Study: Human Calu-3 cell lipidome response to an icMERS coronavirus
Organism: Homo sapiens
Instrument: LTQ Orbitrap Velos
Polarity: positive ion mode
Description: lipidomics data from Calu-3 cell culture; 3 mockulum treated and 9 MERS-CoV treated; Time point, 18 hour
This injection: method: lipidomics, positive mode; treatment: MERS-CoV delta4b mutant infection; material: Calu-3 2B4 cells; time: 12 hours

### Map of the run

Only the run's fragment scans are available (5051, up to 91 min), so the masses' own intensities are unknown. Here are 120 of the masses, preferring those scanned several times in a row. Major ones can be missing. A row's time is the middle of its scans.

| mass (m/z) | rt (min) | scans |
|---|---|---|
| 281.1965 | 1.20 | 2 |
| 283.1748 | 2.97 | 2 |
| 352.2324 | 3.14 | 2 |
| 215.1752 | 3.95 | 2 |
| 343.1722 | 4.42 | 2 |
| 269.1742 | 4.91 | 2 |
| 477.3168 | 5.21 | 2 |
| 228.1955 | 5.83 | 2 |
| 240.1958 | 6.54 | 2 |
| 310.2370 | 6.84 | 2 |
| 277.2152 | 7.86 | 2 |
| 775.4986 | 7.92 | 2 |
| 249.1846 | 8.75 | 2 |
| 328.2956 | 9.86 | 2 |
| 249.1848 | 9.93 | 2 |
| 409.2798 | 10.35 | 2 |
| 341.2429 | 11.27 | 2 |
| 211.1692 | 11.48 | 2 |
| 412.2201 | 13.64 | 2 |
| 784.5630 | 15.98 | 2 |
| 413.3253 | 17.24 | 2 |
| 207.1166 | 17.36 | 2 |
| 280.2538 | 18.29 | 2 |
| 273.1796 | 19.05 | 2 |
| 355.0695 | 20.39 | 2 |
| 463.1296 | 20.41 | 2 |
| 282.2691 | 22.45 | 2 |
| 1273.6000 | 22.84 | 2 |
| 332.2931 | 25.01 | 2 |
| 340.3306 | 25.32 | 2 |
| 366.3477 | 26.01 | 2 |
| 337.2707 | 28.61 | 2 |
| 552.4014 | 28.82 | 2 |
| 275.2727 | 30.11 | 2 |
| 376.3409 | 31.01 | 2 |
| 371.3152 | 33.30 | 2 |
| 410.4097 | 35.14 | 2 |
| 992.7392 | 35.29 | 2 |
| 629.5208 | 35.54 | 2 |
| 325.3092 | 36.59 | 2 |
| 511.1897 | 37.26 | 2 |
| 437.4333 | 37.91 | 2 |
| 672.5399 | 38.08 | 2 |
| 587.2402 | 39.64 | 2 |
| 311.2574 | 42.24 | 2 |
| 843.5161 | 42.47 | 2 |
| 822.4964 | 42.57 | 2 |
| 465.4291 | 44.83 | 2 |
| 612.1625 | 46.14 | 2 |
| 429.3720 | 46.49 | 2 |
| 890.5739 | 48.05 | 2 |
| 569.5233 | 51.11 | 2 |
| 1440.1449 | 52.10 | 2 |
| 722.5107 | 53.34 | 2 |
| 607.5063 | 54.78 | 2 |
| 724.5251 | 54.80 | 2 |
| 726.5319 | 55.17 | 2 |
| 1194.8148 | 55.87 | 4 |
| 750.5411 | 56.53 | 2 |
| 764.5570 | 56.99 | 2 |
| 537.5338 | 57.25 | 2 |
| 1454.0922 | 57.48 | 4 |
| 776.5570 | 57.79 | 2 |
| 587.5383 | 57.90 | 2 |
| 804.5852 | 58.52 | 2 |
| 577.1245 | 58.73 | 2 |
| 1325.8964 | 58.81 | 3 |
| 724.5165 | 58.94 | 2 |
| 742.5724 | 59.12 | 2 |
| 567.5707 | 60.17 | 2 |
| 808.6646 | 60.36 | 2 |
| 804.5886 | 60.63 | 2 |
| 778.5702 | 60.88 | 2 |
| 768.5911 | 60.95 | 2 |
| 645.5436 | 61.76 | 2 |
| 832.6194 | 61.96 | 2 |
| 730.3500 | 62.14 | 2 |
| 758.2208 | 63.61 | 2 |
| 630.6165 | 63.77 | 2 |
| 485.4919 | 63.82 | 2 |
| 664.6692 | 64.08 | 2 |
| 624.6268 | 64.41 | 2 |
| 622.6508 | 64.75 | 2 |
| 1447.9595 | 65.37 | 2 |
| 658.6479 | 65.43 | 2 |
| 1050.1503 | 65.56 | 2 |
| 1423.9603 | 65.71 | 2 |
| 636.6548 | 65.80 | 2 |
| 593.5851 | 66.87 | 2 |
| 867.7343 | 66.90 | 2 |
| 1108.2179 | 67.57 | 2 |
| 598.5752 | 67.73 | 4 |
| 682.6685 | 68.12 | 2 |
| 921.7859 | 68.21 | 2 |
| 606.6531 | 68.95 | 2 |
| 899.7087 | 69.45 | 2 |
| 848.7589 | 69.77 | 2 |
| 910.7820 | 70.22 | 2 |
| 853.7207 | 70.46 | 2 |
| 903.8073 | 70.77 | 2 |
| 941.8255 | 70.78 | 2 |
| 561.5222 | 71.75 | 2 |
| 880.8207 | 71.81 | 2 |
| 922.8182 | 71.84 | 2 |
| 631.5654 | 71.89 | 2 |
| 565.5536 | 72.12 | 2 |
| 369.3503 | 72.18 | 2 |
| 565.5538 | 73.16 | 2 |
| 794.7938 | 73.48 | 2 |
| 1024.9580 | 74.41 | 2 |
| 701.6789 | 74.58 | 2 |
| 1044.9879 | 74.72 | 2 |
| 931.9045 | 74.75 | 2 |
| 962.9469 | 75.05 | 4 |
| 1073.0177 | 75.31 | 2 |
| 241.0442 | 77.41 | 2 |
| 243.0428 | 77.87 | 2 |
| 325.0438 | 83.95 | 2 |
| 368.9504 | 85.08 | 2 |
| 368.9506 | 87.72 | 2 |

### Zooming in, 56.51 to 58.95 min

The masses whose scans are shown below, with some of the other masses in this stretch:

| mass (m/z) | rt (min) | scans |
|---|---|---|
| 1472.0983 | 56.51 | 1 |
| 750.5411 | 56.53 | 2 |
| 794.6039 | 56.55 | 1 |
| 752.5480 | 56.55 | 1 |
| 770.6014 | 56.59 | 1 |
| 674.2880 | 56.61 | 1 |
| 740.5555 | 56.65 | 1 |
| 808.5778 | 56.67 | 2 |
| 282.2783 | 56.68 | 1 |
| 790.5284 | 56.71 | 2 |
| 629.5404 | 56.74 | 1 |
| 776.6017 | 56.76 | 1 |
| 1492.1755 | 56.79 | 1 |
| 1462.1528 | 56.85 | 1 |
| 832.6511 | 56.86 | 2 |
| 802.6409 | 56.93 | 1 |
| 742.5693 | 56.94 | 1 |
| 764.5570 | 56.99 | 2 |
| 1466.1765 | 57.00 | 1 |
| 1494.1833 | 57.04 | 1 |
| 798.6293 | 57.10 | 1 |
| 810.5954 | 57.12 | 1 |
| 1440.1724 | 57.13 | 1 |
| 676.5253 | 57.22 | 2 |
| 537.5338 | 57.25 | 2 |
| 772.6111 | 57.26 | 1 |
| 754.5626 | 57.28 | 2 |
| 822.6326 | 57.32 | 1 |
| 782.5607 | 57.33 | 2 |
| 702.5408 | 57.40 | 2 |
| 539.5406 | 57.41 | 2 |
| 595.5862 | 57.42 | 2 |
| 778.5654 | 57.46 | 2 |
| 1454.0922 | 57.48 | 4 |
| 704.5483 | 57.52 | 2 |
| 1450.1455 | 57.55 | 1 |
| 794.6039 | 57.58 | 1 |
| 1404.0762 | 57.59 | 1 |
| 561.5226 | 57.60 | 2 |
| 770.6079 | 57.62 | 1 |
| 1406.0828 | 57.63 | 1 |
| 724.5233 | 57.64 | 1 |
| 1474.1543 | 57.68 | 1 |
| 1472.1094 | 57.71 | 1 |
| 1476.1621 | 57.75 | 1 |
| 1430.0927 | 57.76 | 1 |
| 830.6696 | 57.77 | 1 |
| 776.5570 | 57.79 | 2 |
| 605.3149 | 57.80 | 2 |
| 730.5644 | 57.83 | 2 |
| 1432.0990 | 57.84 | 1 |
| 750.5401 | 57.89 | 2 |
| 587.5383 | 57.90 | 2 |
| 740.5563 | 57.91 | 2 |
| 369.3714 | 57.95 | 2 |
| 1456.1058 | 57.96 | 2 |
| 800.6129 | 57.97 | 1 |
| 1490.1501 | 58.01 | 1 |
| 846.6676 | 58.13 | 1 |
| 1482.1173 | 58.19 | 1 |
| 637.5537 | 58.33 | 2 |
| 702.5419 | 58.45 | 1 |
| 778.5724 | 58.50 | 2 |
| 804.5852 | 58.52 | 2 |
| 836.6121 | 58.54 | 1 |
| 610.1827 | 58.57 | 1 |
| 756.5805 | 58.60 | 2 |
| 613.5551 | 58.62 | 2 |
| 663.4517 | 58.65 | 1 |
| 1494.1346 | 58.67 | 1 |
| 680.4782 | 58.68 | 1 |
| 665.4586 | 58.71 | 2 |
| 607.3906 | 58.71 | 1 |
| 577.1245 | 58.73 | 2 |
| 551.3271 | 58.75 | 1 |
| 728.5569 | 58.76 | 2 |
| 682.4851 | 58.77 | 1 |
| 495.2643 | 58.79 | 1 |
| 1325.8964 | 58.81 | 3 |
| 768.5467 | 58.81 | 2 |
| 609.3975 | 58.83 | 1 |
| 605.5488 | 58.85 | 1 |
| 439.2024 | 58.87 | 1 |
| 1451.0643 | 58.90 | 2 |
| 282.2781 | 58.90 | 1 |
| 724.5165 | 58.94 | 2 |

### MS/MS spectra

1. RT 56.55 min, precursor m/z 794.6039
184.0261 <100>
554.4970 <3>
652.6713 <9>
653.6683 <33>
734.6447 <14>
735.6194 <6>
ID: Ion formula probably C46H85NO7P+. This scan alone may not settle the call. Some main peaks are unassigned, so the spectrum may be mixed.

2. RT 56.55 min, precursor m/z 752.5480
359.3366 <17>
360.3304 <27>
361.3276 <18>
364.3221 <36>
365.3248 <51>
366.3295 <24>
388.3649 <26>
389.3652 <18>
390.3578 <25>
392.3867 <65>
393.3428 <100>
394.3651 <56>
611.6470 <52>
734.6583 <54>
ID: Ion formula probably C43H77NO7P+. What was isolated is the M+2 isotope of that ion.

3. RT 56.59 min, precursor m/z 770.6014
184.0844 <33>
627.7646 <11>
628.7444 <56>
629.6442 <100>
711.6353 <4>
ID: Ion formula probably C44H85NO7P+. This scan alone may not settle the call.

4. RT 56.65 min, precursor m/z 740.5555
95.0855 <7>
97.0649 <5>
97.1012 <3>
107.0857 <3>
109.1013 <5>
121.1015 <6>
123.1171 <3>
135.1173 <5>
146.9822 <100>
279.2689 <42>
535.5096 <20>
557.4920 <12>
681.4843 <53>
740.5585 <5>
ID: Ion C40H80NNaO7P+, likely [M+Na]+ of C40H80NO7P; structure open. Class: Glycerophospholipids.
Peak formulas, by exact mass: 95.0855 C7H11+ | 97.0649 C6H9O+ | 109.1013 C8H13+ | 121.1015 C9H13+ | 135.1173 C10H15+ | 146.9822 C2H5NaO4P+ | 279.2689 C19H35O+ | 535.5096 C35H67O3+ | 681.4843 C37H71NaO7P+ loss of C3H9N | 740.5585 C40H80NNaO7P+ precursor

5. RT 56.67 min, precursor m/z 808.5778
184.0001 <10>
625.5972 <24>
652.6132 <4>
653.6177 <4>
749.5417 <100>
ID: Ion formula probably C44H84NNaO8P+. This scan alone may not settle the call.

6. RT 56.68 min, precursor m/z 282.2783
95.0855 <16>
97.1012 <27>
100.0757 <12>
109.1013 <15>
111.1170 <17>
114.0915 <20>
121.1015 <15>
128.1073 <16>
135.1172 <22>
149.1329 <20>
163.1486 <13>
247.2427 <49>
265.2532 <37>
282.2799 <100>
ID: [M+H]+ of FA 18:1 amide, C18H35NO; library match, given at the level the spectrum supports. Belongs to fatty acid amide.
Peak formulas, by exact mass: 95.0855 C7H11+ | 97.1012 C7H13+ | 100.0757 C5H10NO+ | 109.1013 C8H13+ | 111.1170 C8H15+ | 114.0915 C6H12NO+ | 121.1015 C9H13+ | 128.1073 C7H14NO+ | 135.1172 C10H15+ | 149.1329 C11H17+ | 247.2427 C18H31+ loss of H2O + NH3 | 265.2532 C18H33O+ loss of NH3 | 282.2799 C18H36NO+ precursor

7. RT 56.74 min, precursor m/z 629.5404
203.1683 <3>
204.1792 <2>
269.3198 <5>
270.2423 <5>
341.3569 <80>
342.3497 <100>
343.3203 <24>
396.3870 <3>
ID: Ion formula probably C41H71O4+.

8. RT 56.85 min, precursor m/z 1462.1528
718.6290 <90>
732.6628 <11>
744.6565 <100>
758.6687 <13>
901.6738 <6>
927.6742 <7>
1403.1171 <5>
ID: The ion is C80H164N2NaO14P2+. This ion alone may not settle the call. Some main peaks are unassigned, so the spectrum may be mixed.

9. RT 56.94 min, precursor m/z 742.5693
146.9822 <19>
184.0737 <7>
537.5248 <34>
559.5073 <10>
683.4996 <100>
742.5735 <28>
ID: Ion C40H82NNaO7P+, likely [M+Na]+ of C40H82NO7P; structure open. Class: Glycerophospholipids.
Peak formulas, by exact mass: 146.9822 C2H5NaO4P+ | 537.5248 C35H69O3+ | 683.4996 C37H73NaO7P+ loss of C3H9N | 742.5735 C40H82NNaO7P+ precursor

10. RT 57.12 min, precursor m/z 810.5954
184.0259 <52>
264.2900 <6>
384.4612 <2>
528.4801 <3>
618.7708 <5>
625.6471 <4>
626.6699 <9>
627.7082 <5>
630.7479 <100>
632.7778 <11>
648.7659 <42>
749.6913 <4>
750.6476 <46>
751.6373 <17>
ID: Ion formula probably C46H85NO8P+. This scan alone may not settle the call. Some main peaks are unassigned, so the spectrum may be mixed.

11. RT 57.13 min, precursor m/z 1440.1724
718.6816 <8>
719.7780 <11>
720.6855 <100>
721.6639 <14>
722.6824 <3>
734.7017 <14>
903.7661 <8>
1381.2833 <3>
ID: Ion formula probably C80H165N2O14P2+. This ion alone may not settle the call. Some main peaks are unassigned, so the spectrum may be mixed.

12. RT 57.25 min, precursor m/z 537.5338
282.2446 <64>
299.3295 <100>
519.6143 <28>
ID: Ion formula probably C34H69N2O2+. This scan alone may not settle the call.

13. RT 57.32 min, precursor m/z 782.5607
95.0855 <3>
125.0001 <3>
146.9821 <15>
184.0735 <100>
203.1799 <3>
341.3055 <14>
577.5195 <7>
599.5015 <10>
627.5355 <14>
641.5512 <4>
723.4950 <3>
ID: Ion formula probably C42H82NNaO8P+.
Peak formulas, by exact mass: 146.9821 C2H5NaO4P+ | 341.3055 C21H41O3+ | 599.5015 C37H68NaO4+

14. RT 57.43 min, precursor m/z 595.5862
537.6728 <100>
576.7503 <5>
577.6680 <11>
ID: Reads as inorganic or metal-containing ion.

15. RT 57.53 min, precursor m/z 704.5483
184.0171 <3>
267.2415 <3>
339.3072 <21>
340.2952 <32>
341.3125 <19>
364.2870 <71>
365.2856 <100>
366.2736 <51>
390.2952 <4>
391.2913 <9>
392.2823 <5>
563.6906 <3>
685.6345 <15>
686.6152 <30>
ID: Ion formula probably C39H77NO7P+. What was isolated is the M+2 isotope of that ion.

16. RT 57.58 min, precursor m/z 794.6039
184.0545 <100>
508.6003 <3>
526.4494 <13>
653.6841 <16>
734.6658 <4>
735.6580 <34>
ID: Ion formula probably C46H85NO7P+. This scan alone may not settle the call. Some main peaks are unassigned, so the spectrum may be mixed.

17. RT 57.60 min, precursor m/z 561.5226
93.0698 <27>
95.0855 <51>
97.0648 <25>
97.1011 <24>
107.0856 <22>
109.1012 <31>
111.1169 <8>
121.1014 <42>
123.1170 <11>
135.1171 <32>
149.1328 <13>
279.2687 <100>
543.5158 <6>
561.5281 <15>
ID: Ion C37H69O3+, likely [M+H]+ of C37H68O3; structure open.
Peak formulas, by exact mass: 93.0698 C7H9+ | 95.0855 C7H11+ | 97.0648 C6H9O+ | 97.1011 C7H13+ | 107.0856 C8H11+ | 109.1012 C8H13+ | 111.1169 C8H15+ | 121.1014 C9H13+ | 123.1170 C9H15+ | 135.1171 C10H15+ | 149.1328 C11H17+ | 279.2687 C19H35O+ | 543.5158 C37H67O2+ loss of H2O | 561.5281 C37H69O3+ precursor

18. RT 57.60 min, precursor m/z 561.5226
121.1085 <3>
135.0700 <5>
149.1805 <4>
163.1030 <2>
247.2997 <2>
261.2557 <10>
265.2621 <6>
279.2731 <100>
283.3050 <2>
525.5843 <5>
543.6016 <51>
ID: Ion formula probably C37H69O3+. This scan alone may not settle the call. Some main peaks are unassigned, so the spectrum may be mixed.

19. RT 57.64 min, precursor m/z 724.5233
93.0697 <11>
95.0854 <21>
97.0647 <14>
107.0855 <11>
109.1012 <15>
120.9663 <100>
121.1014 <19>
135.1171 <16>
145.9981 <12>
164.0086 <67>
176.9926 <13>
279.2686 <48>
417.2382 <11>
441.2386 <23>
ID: The ion is C39H76NNaO7P+. Class: Glycerophospholipids.
Peak formulas, by exact mass: 93.0697 C7H9+ | 95.0854 C7H11+ | 97.0647 C6H9O+ | 107.0855 C8H11+ | 109.1012 C8H13+ | 121.1014 C9H13+ | 135.1171 C10H15+ | 145.9981 C2H6NNaO3P+ | 164.0086 C2H8NNaO4P+ | 176.9926 C3H7NaO5P+ | 279.2686 C19H35O+ | 417.2382 C19H39NaO6P+ | 441.2386 C21H39NaO6P+

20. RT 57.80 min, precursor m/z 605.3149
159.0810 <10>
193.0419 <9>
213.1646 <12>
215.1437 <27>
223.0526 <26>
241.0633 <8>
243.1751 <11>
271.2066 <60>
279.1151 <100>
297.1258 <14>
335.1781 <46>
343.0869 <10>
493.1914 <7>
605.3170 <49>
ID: Neutral formula C33H50O6P2 ([M+H]+); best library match Bis (2,4-di-tert-butylphenyl) pentaerythritol diphosphite, SMILES CC(C)(C)c1ccc(OP2OCC3(CO2)COP(Oc2ccc(C(C)(C)C)cc2C(C)(C)C)OC3)c(C(C)(C)C)c1.
Peak formulas, by exact mass: 159.0810 C11H11O+ | 213.1646 C16H21+ | 215.1437 C15H19O+ | 223.0526 C11H12O3P+ | 243.1751 C17H23O+ | 271.2066 C19H27O+ | 279.1151 C15H20O3P+ | 335.1781 C19H28O3P+ | 605.3170 C33H51O6P2+ precursor

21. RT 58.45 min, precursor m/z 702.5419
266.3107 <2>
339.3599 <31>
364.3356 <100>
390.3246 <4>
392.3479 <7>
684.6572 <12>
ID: Ion formula probably C39H77NO7P+. This scan alone may not settle the call.

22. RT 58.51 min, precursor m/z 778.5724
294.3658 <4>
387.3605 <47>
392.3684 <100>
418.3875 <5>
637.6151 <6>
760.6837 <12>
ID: The ion is C45H81NO7P+. This scan alone may not settle the call.

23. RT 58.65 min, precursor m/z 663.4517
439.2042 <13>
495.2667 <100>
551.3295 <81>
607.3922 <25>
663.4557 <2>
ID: [M+H]+ of C42H63O4P; probably Tris(2,4-di-tert-butylphenyl)phosphate, CC(C)(C)c1ccc(OP(=O)(Oc2ccc(C(C)(C)C)cc2C(C)(C)C)Oc2ccc(C(C)(C)C)cc2C(C)(C)C)c(C(C)(C)C)c1 or a near isomer. Class: Organic phosphoric acids and derivatives.
Peak formulas, by exact mass: 439.2042 C26H32O4P+ | 495.2667 C30H40O4P+ | 551.3295 C34H48O4P+ | 607.3922 C38H56O4P+ loss of C4H8 | 663.4557 C42H64O4P+ precursor
Structure candidates for C42H63O4P [M+H]+, most likely first: Tris(2,4-di-tert-butylphenyl)phosphate, CC(C)(C)c1ccc(OP(=O)(Oc2ccc(C(C)(C)C)cc2C(C)(C)C)Oc2ccc(C(C)(C)C)cc2C(C)(C)C)c(C(C)(C)C)c1 40% | tris(3,5-ditert-butylphenyl) phosphate, CC(C)(C)c1cc(OP(=O)(Oc2cc(C(C)(C)C)cc(C(C)(C)C)c2)Oc2cc(C(C)(C)C)cc(C(C)(C)C)c2)cc(C(C)(C)C)c1 4% | something else 56%

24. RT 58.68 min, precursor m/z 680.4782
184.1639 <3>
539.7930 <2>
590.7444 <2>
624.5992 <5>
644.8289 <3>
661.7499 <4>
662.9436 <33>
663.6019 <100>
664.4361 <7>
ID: Ion formula probably C42H67NO4P+. This ion alone may not settle the call. Some main peaks are unassigned, so the spectrum may be mixed.

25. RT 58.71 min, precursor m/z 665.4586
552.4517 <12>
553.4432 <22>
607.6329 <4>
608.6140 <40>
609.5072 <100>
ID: Ion formula probably C42H64O4P+. What was isolated is the M+2 isotope of that ion.

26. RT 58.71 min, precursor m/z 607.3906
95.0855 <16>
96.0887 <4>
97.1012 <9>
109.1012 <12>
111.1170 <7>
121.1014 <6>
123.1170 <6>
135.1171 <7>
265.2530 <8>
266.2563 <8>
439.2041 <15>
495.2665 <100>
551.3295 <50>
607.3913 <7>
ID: Ion C38H56O4P+, likely [M+H]+ of C38H55O4P; structure open.
Peak formulas, by exact mass: 95.0855 C7H11+ | 97.1012 C7H13+ | 109.1012 C8H13+ | 111.1170 C8H15+ | 121.1014 C9H13+ | 123.1170 C9H15+ | 135.1171 C10H15+ | 265.2530 C18H33O+ | 439.2041 C26H32O4P+ | 495.2665 C30H40O4P+ | 551.3295 C34H48O4P+ loss of C4H8 | 607.3913 C38H56O4P+ precursor
Structure candidates for C38H55O4P [M+H]+, most likely first: CC(C)(C)c1ccc(OP(=O)(Oc2ccc(C(C)(C)C)cc2C(C)(C)C)Oc2ccc(C(C)(C)C)cc2C(C)(C)C)cc1 (in silico) 15% | (2-tert-butylphenyl) bis(2,4-ditert-butylphenyl) phosphate, CC(C)(C)c1ccc(OP(=O)(Oc2ccccc2C(C)(C)C)Oc2ccc(C(C)(C)C)cc2C(C)(C)C)c(C(C)(C)C)c1 6% | something else 79%

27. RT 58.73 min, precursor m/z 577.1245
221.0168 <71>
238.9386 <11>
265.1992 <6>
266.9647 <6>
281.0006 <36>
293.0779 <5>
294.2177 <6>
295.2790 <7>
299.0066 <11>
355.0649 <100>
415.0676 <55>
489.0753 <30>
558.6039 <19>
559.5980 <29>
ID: Reads as siloxane background ion. This scan alone may not settle the call.

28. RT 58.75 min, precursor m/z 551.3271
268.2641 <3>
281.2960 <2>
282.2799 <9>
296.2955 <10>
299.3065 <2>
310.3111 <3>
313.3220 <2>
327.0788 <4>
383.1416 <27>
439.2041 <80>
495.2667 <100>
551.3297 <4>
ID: [M+H]+ of C34H47O4P; best candidate, uncertain: bis(2,4-ditert-butylphenyl) phenyl phosphate, CC(C)(C)c1ccc(OP(=O)(Oc2ccccc2)Oc2ccc(C(C)(C)C)cc2C(C)(C)C)c(C(C)(C)C)c1. Class: Organic phosphoric acids and derivatives.
Peak formulas, by exact mass: 383.1416 C22H24O4P+ | 439.2041 C26H32O4P+ | 495.2667 C30H40O4P+ loss of C4H8 | 551.3297 C34H48O4P+ precursor
Structure candidates for C34H47O4P [M+H]+, most likely first: bis(2,4-ditert-butylphenyl) phenyl phosphate, CC(C)(C)c1ccc(OP(=O)(Oc2ccccc2)Oc2ccc(C(C)(C)C)cc2C(C)(C)C)c(C(C)(C)C)c1 54% | something else 46%

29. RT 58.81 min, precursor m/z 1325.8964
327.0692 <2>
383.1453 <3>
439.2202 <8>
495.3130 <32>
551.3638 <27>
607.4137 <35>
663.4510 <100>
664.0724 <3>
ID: Ion formula probably C84H127O8P2+. This ion alone may not settle the call. Some main peaks are unassigned, so the spectrum may be mixed.

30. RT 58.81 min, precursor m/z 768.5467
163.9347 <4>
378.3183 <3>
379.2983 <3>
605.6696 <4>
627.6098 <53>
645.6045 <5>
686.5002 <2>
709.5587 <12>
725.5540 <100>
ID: The ion is C41H80NNaO8P+. This scan alone may not settle the call. Some main peaks are unassigned, so the spectrum may be mixed.

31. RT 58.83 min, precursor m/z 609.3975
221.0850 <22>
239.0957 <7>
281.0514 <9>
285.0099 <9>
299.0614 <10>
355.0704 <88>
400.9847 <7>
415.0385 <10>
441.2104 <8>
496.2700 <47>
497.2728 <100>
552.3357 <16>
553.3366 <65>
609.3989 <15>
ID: Reads as siloxane background ion.

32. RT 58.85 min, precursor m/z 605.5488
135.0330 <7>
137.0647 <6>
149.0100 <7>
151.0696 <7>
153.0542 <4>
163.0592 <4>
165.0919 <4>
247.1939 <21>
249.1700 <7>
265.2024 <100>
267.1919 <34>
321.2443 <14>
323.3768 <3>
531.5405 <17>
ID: The ion is C39H73O4+. This scan alone may not settle the call. Some main peaks are unassigned, so the spectrum may be mixed.

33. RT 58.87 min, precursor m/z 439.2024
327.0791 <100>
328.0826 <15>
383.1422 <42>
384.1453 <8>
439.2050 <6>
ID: Ion C26H32O4P+, likely [M+H]+ of C26H31O4P; structure open.
Peak formulas, by exact mass: 327.0791 C18H16O4P+ | 383.1422 C22H24O4P+ loss of C4H8 | 439.2050 C26H32O4P+ precursor

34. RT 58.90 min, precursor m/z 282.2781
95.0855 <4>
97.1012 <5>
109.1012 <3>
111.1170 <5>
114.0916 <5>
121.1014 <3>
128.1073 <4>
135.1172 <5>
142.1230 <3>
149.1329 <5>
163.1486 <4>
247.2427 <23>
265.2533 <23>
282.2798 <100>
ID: A weak lead: FA 18:1 amide, C18H35NO, [M+H]+.
Peak formulas, by exact mass: 95.0855 C7H11+ | 97.1012 C7H13+ | 109.1012 C8H13+ | 111.1170 C8H15+ | 114.0916 C6H12NO+ | 121.1014 C9H13+ | 128.1073 C7H14NO+ | 135.1172 C10H15+ | 142.1230 C8H16NO+ | 149.1329 C11H17+ | 247.2427 C18H31+ loss of H2O + NH3 | 265.2533 C18H33O+ loss of NH3 | 282.2798 C18H36NO+ precursor

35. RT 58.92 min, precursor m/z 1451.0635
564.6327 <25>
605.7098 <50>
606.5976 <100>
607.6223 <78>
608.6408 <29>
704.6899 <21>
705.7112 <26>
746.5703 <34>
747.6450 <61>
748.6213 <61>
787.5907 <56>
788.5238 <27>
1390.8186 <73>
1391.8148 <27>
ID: Ion formula probably C79H154NO17P2+. This scan alone may not settle the call. Some main peaks are unassigned, so the spectrum may be mixed.

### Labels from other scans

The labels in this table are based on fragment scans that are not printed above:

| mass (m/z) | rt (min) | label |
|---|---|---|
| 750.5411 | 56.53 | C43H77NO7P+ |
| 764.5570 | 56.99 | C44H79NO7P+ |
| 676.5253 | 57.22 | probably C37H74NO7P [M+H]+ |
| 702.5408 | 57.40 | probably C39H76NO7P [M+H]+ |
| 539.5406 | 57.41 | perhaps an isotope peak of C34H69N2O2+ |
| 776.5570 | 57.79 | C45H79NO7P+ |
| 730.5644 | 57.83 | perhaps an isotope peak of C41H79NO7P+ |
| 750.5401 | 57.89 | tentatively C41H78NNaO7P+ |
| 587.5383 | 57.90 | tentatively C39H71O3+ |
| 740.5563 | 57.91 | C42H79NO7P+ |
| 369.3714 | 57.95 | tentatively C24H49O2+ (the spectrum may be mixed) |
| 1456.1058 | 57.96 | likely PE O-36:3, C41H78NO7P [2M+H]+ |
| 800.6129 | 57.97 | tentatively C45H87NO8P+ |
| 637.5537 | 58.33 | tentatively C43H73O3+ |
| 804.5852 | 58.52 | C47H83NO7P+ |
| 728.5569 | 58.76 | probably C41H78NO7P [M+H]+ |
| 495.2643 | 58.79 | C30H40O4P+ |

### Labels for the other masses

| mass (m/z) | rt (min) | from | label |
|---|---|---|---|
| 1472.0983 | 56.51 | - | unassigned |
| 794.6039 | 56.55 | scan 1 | tentatively C46H85NO7P+ (the spectrum may be mixed) |
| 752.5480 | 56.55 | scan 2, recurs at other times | perhaps an isotope peak of C43H77NO7P+ (perhaps background, or a peak's tail) |
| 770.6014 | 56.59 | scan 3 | tentatively C44H85NO7P+ |
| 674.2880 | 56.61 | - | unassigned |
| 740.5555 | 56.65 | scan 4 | probably C40H80NO7P [M+Na]+ |
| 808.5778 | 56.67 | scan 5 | tentatively C44H84NNaO8P+ |
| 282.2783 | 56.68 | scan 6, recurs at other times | putatively FA 18:1 amide, C18H35NO [M+H]+, usually a lab contaminant (perhaps background, or a peak's tail) |
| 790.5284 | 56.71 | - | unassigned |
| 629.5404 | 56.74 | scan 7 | perhaps an isotope peak of C41H71O4+ |
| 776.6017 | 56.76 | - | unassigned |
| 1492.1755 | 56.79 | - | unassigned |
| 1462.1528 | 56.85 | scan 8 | probably C80H164N2NaO14P2+ (the spectrum may be mixed) |
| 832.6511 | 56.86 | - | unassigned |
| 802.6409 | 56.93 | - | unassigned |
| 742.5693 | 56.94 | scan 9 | probably C40H82NO7P [M+Na]+ |
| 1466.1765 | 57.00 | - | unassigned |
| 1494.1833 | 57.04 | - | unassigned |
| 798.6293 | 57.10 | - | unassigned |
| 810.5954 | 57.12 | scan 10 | tentatively C46H85NO8P+ (the spectrum may be mixed) |
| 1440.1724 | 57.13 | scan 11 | tentatively C80H165N2O14P2+ (the spectrum may be mixed) |
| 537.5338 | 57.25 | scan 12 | tentatively C34H69N2O2+ |
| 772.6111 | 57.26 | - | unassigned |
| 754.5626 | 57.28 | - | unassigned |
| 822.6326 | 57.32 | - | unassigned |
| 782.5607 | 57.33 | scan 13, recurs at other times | tentatively C42H82NNaO8P+ (perhaps background, or a peak's tail) |
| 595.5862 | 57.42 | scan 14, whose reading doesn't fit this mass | unassigned |
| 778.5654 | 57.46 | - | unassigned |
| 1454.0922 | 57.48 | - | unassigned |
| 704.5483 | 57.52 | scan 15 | perhaps an isotope peak of C39H77NO7P+ |
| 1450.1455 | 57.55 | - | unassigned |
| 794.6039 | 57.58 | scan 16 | tentatively C46H85NO7P+ (the spectrum may be mixed) |
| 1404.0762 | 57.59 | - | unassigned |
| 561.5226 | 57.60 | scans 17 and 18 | probably C37H68O3 [M+H]+ |
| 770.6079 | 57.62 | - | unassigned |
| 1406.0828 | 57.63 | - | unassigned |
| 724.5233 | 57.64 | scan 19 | C39H76NNaO7P+ |
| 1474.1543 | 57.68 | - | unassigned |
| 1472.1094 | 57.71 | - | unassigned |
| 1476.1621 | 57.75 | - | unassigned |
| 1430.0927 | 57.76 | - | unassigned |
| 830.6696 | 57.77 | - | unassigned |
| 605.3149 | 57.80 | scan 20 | putatively Bis (2,4-di-tert-butylphenyl) pentaerythritol diphosphite, C33H50O6P2 [M+H]+, usually a lab contaminant |
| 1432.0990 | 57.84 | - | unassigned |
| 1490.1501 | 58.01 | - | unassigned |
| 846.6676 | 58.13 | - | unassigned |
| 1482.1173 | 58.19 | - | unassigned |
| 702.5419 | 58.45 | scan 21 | tentatively C39H77NO7P+ |
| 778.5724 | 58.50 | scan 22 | probably C45H81NO7P+ |
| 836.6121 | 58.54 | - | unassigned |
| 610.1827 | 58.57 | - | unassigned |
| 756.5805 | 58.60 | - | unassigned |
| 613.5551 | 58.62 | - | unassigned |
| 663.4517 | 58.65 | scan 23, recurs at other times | likely Tris(2,4-di-tert-butylphenyl)phosphate or an isomer, C42H63O4P [M+H]+, usually a lab contaminant (perhaps background, or a peak's tail) |
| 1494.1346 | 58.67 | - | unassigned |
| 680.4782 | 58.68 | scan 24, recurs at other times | tentatively C42H67NO4P+ (the spectrum may be mixed) (perhaps background, or a peak's tail) |
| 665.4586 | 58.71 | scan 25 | perhaps an isotope peak of C42H64O4P+ |
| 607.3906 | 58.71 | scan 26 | probably C38H55O4P [M+H]+ |
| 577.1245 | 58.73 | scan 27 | probably a siloxane background ion |
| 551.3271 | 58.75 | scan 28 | tentatively bis(2,4-ditert-butylphenyl) phenyl phosphate, C34H47O4P [M+H]+, usually a lab contaminant |
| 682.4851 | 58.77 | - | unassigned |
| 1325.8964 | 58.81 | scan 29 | tentatively C84H127O8P2+ (the spectrum may be mixed) |
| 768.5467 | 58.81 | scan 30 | probably C41H80NNaO8P+ (the spectrum may be mixed) |
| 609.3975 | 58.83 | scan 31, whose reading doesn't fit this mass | unassigned |
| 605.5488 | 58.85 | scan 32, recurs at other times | probably C39H73O4+ (the spectrum may be mixed) (perhaps background, or a peak's tail) |
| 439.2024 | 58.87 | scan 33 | probably C26H31O4P [M+H]+ |
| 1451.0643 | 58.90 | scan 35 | tentatively C79H154NO17P2+ (the spectrum may be mixed) |
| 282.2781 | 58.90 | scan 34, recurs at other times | tentatively FA 18:1 amide, C18H35NO [M+H]+, usually a lab contaminant (perhaps background, or a peak's tail) |
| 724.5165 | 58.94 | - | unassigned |